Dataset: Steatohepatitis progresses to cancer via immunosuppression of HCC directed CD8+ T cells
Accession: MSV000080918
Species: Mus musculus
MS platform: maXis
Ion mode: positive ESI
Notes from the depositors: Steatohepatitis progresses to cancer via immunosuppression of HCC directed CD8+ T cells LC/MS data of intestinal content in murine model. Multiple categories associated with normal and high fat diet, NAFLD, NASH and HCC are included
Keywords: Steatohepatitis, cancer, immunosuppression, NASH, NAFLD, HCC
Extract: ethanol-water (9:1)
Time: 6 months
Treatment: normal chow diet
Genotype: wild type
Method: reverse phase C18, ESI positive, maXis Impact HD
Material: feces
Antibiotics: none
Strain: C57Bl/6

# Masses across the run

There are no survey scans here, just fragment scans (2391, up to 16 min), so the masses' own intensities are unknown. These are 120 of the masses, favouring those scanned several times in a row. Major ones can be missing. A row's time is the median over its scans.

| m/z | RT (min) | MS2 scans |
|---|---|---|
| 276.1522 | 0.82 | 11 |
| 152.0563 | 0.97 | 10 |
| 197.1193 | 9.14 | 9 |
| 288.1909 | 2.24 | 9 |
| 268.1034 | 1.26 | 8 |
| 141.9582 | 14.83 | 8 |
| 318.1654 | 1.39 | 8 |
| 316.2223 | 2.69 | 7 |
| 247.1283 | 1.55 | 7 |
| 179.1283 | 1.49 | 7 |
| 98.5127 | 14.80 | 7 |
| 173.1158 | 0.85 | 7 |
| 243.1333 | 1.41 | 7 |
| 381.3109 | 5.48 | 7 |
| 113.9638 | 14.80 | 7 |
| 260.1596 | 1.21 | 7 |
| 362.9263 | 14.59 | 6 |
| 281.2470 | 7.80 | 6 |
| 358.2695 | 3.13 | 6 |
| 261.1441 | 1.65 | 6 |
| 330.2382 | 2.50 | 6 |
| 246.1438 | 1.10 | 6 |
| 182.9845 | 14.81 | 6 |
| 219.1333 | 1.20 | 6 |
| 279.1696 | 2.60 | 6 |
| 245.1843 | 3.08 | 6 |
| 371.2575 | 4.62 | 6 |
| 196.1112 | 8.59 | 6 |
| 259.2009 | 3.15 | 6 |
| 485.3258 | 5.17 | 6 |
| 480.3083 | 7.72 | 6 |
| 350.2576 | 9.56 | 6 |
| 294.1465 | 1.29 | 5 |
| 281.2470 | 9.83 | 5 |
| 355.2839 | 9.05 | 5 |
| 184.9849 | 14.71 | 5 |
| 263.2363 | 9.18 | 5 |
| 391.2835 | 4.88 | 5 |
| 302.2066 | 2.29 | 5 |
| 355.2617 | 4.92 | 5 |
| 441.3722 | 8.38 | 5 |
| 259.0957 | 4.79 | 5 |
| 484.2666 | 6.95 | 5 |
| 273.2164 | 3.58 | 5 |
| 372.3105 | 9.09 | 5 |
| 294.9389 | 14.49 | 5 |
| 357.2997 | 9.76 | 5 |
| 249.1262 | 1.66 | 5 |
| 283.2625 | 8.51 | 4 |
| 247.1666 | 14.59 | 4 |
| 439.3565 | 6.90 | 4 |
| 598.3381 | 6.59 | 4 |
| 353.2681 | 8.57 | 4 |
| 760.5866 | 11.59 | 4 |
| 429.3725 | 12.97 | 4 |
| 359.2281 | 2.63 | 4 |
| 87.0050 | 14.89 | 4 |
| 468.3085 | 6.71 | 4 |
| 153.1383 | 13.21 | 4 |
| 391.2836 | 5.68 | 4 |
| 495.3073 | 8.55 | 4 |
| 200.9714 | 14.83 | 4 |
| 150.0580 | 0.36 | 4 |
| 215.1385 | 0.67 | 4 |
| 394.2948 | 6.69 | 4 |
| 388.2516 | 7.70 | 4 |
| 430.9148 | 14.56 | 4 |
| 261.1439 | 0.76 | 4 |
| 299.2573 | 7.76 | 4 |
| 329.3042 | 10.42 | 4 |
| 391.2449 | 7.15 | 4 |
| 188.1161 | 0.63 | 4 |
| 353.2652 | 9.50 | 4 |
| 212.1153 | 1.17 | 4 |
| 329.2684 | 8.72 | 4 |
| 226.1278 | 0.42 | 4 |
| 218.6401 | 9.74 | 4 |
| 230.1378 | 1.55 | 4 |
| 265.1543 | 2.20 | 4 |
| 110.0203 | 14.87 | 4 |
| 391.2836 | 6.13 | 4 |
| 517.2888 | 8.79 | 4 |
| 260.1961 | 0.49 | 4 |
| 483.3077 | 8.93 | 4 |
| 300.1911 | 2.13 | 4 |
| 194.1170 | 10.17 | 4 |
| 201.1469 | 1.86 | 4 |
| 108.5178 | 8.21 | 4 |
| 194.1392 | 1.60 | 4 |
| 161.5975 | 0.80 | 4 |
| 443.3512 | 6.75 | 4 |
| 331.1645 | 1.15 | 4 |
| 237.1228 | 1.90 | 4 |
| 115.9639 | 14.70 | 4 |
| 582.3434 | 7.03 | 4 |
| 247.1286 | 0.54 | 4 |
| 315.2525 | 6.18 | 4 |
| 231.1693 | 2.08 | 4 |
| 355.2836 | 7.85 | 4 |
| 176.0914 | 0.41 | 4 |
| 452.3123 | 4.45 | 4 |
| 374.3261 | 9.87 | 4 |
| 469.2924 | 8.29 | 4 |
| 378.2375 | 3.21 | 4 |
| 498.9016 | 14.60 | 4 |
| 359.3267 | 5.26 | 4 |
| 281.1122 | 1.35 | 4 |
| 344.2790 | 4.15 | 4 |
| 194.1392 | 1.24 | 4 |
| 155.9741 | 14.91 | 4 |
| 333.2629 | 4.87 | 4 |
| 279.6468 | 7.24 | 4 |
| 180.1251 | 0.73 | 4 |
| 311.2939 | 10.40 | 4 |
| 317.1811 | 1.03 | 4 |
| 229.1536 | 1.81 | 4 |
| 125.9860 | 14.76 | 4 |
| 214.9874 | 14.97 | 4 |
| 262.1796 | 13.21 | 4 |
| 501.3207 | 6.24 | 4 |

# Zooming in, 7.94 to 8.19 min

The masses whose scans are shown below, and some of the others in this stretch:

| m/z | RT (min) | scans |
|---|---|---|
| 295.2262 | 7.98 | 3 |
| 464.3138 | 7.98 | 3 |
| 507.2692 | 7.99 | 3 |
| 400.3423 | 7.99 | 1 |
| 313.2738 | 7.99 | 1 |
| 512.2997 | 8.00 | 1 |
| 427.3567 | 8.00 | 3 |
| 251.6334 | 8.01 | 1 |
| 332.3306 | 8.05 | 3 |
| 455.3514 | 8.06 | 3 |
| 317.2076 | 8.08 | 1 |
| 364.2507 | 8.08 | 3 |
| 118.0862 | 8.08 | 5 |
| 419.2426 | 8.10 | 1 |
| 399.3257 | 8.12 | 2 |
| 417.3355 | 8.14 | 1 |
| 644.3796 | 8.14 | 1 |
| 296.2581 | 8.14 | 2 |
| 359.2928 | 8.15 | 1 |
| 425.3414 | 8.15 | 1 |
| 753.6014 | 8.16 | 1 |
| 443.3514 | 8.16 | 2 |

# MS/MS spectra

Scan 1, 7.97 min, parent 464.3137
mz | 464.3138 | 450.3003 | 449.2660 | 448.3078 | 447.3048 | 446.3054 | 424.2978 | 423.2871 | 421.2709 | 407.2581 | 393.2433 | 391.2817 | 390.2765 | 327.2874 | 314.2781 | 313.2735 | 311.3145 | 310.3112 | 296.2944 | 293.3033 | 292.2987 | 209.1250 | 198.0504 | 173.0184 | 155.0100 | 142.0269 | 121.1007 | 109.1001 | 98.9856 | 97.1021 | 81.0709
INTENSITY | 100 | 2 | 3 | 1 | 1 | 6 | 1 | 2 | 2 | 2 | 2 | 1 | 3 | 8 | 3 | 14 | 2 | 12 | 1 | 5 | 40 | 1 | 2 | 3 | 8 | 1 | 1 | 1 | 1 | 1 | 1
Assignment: A weak lead: LPE O-18:2, C23H46NO6P, [M+H]+.
Peak assignments:
464.3138 C23H47NO6P+ (precursor)
423.2871 C21H44O6P+
421.2709 C21H42O6P+
390.2765 C20H41NO4P+
327.2874 C20H39O3+
313.2735 C19H37O3+
310.3112 C20H40NO+
292.2987 C20H38N+
155.0100 C3H8O5P+

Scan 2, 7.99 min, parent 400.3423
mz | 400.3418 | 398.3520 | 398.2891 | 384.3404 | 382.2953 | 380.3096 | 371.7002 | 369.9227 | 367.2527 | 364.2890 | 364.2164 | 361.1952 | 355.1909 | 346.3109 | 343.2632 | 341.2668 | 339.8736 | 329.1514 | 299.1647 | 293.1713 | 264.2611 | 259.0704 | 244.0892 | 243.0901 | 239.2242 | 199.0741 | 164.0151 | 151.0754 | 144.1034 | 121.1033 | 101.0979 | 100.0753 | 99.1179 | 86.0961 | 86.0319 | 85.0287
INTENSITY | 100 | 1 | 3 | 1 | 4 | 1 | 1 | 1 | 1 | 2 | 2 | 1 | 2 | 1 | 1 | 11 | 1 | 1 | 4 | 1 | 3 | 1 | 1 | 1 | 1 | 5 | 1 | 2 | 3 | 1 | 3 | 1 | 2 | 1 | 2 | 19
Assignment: The ion is C23H46NO4+.
Peak assignments:
400.3418 C23H46NO4+ (precursor)
346.3109 C23H40NO+
341.2668 C20H37O4+
151.0754 C9H11O2+
100.0753 C5H10NO+
86.0961 C5H12N+
85.0287 C4H5O2+

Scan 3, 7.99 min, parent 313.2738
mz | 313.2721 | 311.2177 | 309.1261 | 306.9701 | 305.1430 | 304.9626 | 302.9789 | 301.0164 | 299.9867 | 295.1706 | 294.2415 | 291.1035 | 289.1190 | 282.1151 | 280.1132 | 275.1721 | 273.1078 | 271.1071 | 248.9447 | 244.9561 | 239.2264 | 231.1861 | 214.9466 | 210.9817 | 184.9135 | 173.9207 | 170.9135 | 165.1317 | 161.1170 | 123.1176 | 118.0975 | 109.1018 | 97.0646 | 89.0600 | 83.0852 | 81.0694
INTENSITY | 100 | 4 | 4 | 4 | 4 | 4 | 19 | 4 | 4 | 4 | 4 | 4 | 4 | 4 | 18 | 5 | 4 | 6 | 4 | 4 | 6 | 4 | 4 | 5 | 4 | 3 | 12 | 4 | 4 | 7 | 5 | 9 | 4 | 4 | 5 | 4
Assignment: By mass alone: 123.1176 C9H15+, 109.1018 C8H13+, 89.0600 C4H9O2+, 83.0852 C6H11+, 81.0694 C6H9+. Often a marker: 89.0600 (polyethylene glycol unit); isomers are possible. No confident formula. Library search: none.

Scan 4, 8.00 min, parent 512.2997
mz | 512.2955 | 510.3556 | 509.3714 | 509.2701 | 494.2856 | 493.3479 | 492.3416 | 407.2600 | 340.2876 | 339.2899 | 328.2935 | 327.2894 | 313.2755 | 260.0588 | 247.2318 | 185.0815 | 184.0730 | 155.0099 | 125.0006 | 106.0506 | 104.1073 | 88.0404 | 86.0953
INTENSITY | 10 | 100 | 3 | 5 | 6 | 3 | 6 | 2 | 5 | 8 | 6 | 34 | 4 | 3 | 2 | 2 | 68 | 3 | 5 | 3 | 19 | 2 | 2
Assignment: The ion is C23H47NO9P+.
Peak assignments:
512.2955 C23H47NO9P+ (precursor)
494.2856 C23H45NO8P+
339.2899 C21H39O3+
327.2894 C20H39O3+
184.0730 C5H15NO4P+
125.0006 C2H6O4P+
104.1073 C5H14NO+

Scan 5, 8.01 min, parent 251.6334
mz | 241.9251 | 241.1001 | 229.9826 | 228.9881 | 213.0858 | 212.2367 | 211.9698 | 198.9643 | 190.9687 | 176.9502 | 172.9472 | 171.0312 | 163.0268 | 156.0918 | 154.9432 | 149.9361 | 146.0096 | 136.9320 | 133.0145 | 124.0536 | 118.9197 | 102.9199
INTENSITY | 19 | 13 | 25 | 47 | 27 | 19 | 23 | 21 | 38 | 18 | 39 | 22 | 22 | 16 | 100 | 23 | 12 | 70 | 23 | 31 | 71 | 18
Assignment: Reads as inorganic or metal-containing ion. A better scan would help confirm this.

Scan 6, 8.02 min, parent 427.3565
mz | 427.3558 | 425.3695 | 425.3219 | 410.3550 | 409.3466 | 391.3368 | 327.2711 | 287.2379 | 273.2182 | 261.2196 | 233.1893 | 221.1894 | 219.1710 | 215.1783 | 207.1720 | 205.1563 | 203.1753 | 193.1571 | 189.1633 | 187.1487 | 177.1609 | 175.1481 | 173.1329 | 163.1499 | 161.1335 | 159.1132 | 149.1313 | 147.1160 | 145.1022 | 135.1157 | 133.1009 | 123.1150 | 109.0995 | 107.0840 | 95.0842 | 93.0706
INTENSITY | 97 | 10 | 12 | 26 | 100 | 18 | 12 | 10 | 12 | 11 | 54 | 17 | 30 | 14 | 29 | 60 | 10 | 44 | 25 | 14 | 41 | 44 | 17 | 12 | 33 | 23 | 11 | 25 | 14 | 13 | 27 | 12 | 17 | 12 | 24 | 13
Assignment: Ion C29H47O2+, likely [M+H]+ of C29H46O2; structure open. Likely class: Prenol lipids.
Peak assignments:
427.3558 C29H47O2+ (precursor)
410.3550 C29H46O+•
409.3466 C29H45O+
391.3368 C29H43+
287.2379 C20H31O+
261.2196 C18H29O+
233.1893 C16H25O+
221.1894 C15H25O+
215.1783 C16H23+
189.1633 C14H21+
187.1487 C14H19+
175.1481 C13H19+
173.1329 C13H17+
149.1313 C11H17+
147.1160 C11H15+
135.1157 C10H15+
133.1009 C10H13+
93.0706 C7H9+

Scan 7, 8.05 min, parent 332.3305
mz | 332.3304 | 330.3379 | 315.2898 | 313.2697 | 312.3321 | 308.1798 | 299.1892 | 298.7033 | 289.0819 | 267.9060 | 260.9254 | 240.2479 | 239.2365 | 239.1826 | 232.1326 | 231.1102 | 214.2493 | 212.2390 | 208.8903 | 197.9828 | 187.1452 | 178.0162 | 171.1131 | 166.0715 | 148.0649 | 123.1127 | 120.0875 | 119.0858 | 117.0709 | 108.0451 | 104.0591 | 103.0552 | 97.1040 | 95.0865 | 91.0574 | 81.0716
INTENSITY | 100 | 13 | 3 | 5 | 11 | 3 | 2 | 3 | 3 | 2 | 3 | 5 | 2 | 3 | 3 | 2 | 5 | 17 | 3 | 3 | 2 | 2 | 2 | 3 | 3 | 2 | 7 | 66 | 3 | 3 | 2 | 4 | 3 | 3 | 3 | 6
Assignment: The ion is C23H42N+.
Peak assignments:
332.3304 C23H42N+ (precursor)
119.0858 C9H11+

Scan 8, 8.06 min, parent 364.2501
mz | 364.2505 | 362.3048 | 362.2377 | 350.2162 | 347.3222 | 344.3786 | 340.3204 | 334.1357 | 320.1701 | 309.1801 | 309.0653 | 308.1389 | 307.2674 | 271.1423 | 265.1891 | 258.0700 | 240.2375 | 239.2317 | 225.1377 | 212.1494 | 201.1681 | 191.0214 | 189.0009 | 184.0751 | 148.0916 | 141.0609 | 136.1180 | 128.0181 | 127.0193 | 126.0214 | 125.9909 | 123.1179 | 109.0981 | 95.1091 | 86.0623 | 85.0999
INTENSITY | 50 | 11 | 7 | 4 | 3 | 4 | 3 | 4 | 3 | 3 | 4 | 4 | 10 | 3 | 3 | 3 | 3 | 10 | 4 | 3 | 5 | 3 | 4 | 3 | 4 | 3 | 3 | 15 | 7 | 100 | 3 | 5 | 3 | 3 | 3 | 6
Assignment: [M+H]+ of C18H37NO4S; a weak lead is Tau-C16:0, CCCCCCCCCCCCCCCC(=O)NCCS(=O)(=O)O or something close to it. Likely class: Fatty Acyls. A better scan would help confirm this.
Peak assignments:
364.2505 C18H38NO4S+ (precursor)
201.1681 C12H25S+
126.0214 C2H8NO3S+
Structure candidates for C18H37NO4S [M+H]+, most likely first:
Tau-C16:0, CCCCCCCCCCCCCCCC(=O)NCCS(=O)(=O)O, p=39%
something else, p=61%

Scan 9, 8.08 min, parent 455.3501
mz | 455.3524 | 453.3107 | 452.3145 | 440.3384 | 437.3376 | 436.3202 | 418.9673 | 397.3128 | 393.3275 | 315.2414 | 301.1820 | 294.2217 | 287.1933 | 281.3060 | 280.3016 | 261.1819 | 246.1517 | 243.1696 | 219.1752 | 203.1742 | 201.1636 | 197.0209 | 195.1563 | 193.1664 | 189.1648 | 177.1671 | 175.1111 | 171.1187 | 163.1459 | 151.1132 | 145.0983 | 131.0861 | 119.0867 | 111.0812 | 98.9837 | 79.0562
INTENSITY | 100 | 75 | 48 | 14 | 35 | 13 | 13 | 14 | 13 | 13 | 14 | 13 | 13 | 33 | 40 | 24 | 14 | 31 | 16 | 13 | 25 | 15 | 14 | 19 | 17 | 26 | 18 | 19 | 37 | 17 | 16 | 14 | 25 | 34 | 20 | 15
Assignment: The ion is C30H47O3+. Some main peaks are unassigned, so the spectrum may be mixed.

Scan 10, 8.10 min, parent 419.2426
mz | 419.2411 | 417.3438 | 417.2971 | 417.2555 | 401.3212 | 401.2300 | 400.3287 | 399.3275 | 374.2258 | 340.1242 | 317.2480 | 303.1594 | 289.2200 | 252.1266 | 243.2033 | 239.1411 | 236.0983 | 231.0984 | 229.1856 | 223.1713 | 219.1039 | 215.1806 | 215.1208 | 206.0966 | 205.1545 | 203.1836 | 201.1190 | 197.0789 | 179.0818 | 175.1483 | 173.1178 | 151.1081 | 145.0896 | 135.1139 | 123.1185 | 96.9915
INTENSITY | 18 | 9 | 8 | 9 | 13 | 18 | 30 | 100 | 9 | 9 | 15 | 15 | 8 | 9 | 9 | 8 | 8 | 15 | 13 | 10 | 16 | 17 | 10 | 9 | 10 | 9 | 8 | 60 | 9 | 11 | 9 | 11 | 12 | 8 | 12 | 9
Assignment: Ion formula probably C24H35O6+. Some main peaks are unassigned, so the spectrum may be mixed.

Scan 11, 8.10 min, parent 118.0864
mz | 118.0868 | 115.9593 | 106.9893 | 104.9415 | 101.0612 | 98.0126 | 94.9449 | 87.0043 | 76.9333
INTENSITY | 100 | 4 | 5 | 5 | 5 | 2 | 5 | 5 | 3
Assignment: Ion formula probably C5H12NO2+.

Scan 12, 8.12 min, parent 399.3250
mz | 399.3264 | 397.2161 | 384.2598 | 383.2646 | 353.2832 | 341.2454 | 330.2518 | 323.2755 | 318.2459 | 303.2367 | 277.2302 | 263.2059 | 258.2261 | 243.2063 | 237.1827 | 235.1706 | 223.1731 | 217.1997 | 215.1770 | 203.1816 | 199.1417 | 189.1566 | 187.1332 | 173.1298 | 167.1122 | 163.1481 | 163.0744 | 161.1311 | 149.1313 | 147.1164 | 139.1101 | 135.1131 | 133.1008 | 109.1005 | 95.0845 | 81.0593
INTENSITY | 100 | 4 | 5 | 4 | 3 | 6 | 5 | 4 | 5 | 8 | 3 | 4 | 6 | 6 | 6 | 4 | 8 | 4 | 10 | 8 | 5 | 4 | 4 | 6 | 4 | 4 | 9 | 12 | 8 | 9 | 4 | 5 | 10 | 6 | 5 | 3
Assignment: The ion is C27H43O2+.

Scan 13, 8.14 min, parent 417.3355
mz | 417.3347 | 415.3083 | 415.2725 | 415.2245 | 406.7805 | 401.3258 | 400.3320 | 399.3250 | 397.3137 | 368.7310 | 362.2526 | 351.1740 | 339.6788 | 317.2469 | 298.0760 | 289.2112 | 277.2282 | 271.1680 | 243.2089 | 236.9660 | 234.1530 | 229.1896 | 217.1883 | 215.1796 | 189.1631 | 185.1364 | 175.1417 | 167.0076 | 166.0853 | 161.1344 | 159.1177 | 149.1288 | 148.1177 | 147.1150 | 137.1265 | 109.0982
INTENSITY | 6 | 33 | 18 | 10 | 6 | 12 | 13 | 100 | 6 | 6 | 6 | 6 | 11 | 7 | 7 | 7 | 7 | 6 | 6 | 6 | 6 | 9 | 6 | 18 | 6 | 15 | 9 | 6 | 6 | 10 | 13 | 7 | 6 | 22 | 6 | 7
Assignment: The ion is C27H45O3+.

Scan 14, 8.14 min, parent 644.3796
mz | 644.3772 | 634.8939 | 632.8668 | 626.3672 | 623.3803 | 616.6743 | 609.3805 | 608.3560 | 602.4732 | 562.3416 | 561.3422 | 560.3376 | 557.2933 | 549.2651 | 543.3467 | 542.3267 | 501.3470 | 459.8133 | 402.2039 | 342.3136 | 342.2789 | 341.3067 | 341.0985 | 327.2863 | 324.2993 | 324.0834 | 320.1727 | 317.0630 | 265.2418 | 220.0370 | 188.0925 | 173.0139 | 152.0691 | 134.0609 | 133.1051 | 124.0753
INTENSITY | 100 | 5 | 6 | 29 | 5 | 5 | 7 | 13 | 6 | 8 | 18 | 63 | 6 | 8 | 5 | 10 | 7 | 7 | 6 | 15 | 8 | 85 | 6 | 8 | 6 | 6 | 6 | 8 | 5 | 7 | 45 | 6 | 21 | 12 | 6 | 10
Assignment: Ion formula probably C29H59NO12P+. A better scan would help confirm this.
Peak assignments:
644.3772 C29H59NO12P+ (precursor)
626.3672 C29H57NO11P+
608.3560 C29H55NO10P+
542.3267 C28H49NO7P+
342.3136 C24H40N+
342.2789 C23H36NO+
341.0985 C12H22O9P+
324.0834 C11H19NO8P+
317.0630 C9H18O10P+
220.0370 C7H11NO5P+
188.0925 C8H14NO4+
124.0753 C7H10NO+
Structure candidates for C29H58NO12P [M+H]+, most likely first:
CCCCCCCCCCCCCCCCCC(=O)OC(CO)COP(=O)(O)OCCNCC1(O)OCC(O)C(O)C1O, p=9%
CCCCCCCCCCCCCCCCCC(=O)OCC(O)COP(=O)(O)OCCNCC1(O)OCC(O)C(O)C1O, p=9%
something else, p=82%

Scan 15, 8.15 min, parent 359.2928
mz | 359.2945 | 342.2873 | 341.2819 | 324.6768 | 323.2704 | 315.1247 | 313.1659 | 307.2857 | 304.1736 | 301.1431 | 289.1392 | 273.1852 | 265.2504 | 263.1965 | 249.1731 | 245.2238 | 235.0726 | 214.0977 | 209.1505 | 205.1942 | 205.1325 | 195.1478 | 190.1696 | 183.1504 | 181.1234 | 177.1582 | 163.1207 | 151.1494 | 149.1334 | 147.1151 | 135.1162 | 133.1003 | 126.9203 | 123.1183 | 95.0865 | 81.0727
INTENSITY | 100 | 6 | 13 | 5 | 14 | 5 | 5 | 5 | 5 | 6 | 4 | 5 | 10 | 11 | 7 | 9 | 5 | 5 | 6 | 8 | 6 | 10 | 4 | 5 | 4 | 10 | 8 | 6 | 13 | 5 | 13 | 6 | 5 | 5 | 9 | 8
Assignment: The ion is C24H39O2+. A better scan would help confirm this.

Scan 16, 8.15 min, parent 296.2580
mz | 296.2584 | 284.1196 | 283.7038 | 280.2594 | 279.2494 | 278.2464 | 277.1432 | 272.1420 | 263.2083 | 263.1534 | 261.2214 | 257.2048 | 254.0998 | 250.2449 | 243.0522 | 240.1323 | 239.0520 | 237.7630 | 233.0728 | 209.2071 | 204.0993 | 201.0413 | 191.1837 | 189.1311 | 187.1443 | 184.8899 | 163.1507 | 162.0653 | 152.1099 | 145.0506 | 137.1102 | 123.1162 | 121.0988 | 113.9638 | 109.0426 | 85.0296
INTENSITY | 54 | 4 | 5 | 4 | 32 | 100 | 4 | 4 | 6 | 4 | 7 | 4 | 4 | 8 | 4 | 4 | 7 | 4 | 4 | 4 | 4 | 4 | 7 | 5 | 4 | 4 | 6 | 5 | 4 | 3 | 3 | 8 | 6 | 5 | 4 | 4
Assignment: The ion is C18H34NO2+.
Peak assignments:
296.2584 C18H34NO2+ (precursor)
278.2464 C18H32NO+
261.2214 C18H29O+
123.1162 C9H15+

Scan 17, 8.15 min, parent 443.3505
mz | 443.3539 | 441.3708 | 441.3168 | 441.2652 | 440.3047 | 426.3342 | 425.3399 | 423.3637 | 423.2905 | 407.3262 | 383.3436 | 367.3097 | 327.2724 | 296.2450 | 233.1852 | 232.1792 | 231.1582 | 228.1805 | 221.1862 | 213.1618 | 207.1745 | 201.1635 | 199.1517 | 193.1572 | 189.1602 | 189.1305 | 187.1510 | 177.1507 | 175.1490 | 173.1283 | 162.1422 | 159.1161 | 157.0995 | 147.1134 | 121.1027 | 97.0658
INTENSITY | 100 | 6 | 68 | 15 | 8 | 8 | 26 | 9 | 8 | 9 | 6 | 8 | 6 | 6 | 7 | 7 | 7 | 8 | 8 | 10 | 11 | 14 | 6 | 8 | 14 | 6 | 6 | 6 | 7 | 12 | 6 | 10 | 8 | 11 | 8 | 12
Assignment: The ion is C29H47O3+.

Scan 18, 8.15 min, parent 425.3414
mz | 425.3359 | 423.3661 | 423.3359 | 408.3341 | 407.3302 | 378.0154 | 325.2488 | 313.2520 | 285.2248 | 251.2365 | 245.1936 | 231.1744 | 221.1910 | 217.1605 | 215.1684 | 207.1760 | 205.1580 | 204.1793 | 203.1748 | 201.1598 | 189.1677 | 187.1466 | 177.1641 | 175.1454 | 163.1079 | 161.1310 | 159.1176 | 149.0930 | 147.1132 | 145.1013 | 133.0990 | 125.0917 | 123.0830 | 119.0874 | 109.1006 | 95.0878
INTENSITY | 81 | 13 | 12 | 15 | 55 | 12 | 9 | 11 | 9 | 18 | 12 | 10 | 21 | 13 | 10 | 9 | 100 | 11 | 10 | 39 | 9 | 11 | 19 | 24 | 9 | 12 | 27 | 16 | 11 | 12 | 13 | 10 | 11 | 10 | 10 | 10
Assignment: Mass differences fit H2O to 407.3302. By mass alone: 159.1176 C12H15+, 145.1013 C11H13+, 109.1006 C8H13+. No confident formula. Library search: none.

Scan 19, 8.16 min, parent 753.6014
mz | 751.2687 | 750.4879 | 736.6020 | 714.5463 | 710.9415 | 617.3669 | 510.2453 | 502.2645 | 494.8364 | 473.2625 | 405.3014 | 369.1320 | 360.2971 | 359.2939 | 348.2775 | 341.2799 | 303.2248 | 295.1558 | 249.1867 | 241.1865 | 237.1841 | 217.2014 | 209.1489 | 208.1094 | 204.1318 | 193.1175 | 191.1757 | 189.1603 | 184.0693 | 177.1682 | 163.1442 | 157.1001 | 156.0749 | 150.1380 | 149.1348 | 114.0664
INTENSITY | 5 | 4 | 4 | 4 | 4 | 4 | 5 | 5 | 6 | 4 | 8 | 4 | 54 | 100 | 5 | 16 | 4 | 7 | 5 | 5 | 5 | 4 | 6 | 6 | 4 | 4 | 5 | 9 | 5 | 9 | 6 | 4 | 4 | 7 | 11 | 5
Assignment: The ion is C48H81O6+.
Peak assignments:
405.3014 C25H41O4+
359.2939 C24H39O2+
237.1841 C15H25O2+

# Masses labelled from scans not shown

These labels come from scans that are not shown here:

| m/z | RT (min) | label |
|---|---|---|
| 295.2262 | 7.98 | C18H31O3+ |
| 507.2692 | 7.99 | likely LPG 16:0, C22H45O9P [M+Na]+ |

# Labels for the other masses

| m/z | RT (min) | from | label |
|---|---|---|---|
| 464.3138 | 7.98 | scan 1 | tentatively LPE O-18:2, C23H46NO6P [M+H]+ |
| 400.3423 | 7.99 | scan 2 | C23H46NO4+ |
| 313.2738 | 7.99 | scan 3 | unknown |
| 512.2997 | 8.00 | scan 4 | C23H47NO9P+ |
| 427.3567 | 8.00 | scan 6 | probably C29H46O2 [M+H]+ |
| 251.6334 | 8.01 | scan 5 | probably an inorganic or metal-containing ion |
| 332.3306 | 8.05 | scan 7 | C23H42N+ |
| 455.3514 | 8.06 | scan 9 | probably C30H47O3+ (the spectrum may be mixed) |
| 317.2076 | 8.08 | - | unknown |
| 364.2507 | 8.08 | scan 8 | tentatively Tau-C16:0 or an isomer, C18H37NO4S [M+H]+ |
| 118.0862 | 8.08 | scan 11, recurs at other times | tentatively C5H12NO2+ (perhaps background, or a peak's tail) |
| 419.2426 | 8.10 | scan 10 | tentatively C24H35O6+ (the spectrum may be mixed) |
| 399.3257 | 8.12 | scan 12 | probably C27H43O2+ |
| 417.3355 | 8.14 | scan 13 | probably C27H45O3+ |
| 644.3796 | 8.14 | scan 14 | tentatively C29H59NO12P+ |
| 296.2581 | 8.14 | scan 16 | C18H34NO2+ |
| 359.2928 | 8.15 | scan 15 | probably C24H39O2+ |
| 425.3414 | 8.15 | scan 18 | unknown |
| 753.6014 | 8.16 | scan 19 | C48H81O6+ |
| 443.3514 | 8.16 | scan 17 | probably C29H47O3+ |